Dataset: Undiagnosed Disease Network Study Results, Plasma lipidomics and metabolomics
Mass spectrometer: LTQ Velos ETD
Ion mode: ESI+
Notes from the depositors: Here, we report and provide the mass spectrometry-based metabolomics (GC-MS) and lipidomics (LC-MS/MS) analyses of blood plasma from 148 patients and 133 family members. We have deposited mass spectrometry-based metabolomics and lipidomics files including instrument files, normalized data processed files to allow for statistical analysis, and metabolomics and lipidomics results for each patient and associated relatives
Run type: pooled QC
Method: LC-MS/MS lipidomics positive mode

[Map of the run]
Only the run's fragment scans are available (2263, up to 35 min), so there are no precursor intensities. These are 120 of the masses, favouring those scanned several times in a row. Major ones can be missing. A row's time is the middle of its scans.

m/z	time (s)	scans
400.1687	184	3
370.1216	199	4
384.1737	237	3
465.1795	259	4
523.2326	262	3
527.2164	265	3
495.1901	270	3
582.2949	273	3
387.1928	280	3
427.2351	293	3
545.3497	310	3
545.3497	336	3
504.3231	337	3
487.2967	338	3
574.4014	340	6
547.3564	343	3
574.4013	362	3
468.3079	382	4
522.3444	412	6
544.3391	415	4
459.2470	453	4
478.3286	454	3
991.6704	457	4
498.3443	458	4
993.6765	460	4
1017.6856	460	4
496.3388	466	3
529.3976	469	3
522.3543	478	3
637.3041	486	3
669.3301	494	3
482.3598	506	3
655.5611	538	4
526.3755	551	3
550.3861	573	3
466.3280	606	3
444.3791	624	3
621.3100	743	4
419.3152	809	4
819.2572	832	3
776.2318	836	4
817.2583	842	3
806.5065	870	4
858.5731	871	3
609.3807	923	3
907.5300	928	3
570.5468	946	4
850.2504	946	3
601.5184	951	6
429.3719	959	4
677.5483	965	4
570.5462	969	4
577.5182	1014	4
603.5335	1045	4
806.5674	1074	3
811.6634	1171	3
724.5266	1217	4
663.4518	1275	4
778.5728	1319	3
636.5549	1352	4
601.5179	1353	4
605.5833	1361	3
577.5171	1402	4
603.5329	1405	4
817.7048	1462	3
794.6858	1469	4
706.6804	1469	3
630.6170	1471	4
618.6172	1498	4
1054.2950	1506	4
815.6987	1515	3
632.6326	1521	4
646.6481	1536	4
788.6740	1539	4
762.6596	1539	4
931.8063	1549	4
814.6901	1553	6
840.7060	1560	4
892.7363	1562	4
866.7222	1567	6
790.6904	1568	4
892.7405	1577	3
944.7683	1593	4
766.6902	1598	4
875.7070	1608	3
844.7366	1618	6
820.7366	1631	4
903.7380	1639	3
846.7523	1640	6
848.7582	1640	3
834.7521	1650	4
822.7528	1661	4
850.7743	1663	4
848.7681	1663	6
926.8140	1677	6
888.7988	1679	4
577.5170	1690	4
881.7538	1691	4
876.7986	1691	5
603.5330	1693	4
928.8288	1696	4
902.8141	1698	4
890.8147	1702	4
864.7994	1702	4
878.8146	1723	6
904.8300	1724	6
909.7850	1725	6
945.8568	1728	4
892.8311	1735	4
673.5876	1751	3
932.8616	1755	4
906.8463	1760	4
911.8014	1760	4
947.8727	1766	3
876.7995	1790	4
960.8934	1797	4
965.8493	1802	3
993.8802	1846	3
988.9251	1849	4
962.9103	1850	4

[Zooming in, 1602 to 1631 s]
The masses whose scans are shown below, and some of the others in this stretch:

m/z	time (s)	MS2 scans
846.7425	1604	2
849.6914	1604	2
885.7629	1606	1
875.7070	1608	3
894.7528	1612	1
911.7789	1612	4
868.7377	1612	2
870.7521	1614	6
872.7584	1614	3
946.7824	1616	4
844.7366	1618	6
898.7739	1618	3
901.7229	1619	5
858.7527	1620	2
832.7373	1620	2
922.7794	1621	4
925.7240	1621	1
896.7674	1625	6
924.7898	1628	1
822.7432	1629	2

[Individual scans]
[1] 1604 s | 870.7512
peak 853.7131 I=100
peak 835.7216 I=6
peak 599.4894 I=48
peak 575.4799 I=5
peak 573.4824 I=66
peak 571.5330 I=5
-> Ion formula C55H100NO6+; adduct and structure open.

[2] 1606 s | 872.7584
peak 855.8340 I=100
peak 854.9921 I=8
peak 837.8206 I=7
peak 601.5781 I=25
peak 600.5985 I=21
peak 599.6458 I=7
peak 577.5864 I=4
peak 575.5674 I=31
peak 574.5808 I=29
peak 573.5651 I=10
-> Ion formula probably C55H100NO6+. What was isolated is the M+2 isotope of that ion.

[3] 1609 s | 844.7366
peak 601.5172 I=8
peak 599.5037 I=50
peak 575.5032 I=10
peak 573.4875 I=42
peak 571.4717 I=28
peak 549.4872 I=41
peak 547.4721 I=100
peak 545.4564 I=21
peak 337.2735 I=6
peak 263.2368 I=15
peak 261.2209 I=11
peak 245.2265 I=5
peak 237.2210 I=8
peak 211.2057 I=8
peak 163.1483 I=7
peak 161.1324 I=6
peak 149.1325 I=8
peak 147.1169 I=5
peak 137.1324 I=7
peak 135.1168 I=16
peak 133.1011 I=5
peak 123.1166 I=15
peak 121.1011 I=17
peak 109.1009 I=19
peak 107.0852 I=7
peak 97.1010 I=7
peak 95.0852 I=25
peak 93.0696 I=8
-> [M+NH4]+ of TG 50:4, C53H94O6 (rule-based lipid annotation). Only the total of carbons and double bonds is known.

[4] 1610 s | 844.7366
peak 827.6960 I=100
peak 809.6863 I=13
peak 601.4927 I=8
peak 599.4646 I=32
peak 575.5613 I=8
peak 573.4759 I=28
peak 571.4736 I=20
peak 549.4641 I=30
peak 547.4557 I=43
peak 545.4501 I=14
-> Ion formula C53H98NO6+; adduct and structure open. This scan alone may not settle the call.

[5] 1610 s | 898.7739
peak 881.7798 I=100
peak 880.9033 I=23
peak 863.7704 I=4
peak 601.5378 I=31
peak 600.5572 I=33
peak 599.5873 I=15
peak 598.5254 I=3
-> Ion formula probably C57H102NO6+. What was isolated is the M+2 isotope of that ion.

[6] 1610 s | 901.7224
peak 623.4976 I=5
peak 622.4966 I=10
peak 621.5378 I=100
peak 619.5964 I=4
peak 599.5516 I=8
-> Ion formula probably C57H98NaO6+.

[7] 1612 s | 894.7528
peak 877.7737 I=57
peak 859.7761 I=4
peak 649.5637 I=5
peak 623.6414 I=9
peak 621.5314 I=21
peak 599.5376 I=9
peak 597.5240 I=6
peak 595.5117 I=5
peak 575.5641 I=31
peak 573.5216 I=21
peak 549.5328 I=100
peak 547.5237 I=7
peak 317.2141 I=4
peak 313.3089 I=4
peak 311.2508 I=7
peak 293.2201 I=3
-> Ion formula probably C57H100NO6+.

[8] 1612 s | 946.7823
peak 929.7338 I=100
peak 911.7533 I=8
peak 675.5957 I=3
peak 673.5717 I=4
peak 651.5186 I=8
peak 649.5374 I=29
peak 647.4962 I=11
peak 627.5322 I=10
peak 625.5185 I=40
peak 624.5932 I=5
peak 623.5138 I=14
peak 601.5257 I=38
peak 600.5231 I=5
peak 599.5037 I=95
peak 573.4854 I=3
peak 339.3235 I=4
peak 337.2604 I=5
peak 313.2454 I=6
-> Fragment formulas: 649.5374 C40H73O6+, 627.5322 C41H71O4+, 625.5185 C41H69O4+, 624.5932 C39H78NO4+, 599.5037 C39H67O4+. Ion formula C61H104NO6+; adduct and structure open.

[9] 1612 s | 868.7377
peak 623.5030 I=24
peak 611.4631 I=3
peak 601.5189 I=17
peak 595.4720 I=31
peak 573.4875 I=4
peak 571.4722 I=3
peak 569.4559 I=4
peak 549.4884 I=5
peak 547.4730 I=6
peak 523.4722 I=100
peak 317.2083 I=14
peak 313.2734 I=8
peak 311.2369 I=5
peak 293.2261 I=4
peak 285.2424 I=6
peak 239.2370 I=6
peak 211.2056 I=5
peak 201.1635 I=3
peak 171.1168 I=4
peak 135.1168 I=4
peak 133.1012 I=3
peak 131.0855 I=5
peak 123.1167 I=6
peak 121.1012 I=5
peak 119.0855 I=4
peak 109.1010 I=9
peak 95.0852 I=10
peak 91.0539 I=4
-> triacylglycerol; TG 52:6; C55H94O6; [M+NH4]+. Only the total of carbons and double bonds is known.

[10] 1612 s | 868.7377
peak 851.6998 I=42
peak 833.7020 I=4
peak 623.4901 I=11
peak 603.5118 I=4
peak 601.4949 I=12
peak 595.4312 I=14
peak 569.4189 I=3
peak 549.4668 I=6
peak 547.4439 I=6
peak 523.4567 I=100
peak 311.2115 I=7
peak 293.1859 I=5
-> Ion formula C55H98NO6+; adduct and structure open.

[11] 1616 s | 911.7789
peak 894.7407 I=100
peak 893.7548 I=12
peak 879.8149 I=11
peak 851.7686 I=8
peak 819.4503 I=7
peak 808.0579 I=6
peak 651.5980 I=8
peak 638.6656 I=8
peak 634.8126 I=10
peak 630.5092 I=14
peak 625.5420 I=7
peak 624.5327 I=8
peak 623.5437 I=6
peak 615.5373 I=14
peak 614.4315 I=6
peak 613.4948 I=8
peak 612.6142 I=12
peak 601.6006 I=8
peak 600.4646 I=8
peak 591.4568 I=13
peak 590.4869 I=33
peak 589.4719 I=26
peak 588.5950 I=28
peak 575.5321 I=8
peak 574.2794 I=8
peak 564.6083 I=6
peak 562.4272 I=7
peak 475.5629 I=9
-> Ion formula probably C57H103N2O6+. Another ion of the same compound would help confirm this.

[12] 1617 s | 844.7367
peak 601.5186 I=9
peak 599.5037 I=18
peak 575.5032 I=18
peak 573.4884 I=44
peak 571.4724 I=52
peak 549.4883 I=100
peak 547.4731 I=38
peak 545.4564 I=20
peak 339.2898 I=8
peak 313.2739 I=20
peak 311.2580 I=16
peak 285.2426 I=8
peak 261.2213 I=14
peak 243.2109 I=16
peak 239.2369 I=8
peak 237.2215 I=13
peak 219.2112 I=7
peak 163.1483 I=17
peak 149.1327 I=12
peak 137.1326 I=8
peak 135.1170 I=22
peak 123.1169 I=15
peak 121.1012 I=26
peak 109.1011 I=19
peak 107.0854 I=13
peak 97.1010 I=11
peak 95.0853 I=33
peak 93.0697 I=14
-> Lipid: TG 50:4 (C53H94O6, [M+NH4]+).

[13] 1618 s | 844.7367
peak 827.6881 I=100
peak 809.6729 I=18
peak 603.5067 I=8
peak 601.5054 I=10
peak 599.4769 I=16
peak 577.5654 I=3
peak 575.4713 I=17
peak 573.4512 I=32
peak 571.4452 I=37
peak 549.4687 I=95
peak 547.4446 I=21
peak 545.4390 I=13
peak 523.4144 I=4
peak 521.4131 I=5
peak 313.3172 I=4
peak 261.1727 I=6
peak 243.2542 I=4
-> Ion formula C53H98NO6+; adduct and structure open. This scan alone may not settle the call. Much of the strong signal is not assigned to this ion.

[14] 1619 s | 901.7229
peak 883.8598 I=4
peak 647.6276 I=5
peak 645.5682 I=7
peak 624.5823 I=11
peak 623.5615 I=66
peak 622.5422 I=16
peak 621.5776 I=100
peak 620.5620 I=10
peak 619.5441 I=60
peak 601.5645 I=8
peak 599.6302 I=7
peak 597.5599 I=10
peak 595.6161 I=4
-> Ion formula probably C57H98NaO6+.

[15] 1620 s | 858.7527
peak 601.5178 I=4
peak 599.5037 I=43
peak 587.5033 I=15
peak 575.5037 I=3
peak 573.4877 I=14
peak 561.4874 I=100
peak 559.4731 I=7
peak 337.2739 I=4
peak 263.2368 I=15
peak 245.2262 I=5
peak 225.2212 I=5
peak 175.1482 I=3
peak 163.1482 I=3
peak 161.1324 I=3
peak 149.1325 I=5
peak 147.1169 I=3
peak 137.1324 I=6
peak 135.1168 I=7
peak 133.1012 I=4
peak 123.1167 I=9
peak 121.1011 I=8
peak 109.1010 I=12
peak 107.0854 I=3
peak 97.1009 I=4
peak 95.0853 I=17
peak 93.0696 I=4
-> Assigned ions: 599.5037 C39H67O4+, 587.5033 C38H67O4+, 561.4874 C36H65O4+, 95.0853 C7H11+. Lipid: TG 51:4 (C54H96O6, [M+NH4]+).

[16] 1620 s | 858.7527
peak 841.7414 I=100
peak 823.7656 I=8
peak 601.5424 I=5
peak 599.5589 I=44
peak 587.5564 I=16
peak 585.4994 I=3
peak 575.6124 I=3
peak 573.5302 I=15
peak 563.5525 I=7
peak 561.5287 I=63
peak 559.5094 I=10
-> Ion formula probably C54H100NO6+. This scan alone may not settle the call.

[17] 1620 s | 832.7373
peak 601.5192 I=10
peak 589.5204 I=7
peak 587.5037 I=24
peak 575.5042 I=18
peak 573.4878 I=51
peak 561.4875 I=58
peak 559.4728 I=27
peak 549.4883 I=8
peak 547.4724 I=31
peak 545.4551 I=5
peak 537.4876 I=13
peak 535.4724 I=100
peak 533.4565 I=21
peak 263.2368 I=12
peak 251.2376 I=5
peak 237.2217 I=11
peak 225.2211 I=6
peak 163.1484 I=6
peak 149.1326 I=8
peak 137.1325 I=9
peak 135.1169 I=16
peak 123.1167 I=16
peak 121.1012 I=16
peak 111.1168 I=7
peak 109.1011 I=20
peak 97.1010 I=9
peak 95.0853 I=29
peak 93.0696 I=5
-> [M+NH4]+ of TG 49:3, C52H94O6 (rule-based lipid annotation).

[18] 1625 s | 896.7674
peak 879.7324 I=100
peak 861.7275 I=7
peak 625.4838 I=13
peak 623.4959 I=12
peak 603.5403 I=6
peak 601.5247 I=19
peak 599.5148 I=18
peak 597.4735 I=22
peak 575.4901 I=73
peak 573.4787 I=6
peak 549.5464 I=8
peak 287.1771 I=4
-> Ion formula C57H102NO6+; adduct and structure open.

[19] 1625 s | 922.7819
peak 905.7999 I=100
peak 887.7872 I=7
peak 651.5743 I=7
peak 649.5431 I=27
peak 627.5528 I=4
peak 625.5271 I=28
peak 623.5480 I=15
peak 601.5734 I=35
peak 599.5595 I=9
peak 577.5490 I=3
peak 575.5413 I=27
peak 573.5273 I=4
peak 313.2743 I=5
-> Ion formula C59H104NO6+; adduct and structure open. This scan alone may not settle the call.

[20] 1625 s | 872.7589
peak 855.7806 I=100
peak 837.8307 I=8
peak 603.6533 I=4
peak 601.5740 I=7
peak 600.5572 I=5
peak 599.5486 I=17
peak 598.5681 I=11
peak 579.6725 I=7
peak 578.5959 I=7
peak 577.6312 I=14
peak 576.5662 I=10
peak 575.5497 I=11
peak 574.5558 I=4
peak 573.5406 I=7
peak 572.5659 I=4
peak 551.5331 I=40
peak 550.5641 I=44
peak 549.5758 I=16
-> Ion formula C55H100NO6+; adduct and structure open. What was isolated is the M+2 isotope of that ion.

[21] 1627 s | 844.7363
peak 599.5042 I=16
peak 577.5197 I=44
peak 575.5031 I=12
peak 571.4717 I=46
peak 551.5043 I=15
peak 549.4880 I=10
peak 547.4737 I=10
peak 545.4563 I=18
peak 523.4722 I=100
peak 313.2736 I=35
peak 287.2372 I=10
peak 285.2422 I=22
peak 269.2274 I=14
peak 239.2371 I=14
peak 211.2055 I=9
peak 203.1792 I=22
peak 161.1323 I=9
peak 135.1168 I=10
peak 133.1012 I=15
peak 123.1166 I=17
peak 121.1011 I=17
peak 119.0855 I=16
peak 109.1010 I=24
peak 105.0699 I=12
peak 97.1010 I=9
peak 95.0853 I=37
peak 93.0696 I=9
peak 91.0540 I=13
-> triacylglycerol; TG 50:4; C53H94O6; [M+NH4]+.

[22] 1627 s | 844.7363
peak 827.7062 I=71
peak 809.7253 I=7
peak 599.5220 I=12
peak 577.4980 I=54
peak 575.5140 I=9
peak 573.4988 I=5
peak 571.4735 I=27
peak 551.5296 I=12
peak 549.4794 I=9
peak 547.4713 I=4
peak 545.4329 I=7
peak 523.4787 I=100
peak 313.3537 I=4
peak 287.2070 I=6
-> Peaks explained: 599.5220 C36H71O6+, 571.4735 C37H63O4+. Ion formula probably C53H98NO6+.

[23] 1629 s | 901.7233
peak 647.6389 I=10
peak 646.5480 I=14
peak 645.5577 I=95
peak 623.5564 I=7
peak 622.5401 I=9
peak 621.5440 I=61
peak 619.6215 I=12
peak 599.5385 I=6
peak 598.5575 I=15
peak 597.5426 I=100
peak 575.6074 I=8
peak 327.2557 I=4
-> C57H98NaO6+; most likely C57H98O6 as [M+Na]+. No structure assigned. Likely class: Glycerolipids. This scan alone may not settle the call.

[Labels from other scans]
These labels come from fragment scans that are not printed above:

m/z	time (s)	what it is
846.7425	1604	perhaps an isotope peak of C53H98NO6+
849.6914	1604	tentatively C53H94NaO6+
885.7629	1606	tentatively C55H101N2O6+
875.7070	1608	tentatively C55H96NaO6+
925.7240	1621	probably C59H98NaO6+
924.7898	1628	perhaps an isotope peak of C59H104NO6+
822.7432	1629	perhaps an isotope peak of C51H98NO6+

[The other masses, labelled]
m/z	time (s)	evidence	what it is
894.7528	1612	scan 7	tentatively C57H100NO6+
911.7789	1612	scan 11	tentatively C57H103N2O6+
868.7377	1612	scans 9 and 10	TG 52:6, C55H94O6 [M+NH4]+
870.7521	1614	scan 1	probably C55H100NO6+
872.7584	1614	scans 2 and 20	perhaps an isotope peak of C55H100NO6+
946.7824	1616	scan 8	C61H104NO6+
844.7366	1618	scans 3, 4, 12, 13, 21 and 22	TG 50:4, C53H94O6 [M+NH4]+
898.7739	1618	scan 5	perhaps an isotope peak of C57H102NO6+
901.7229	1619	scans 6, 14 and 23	probably C57H98O6 [M+Na]+
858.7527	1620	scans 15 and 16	TG 51:4, C54H96O6 [M+NH4]+
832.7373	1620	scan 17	TG 49:3, C52H94O6 [M+NH4]+
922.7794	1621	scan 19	probably C59H104NO6+
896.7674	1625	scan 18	probably C57H102NO6+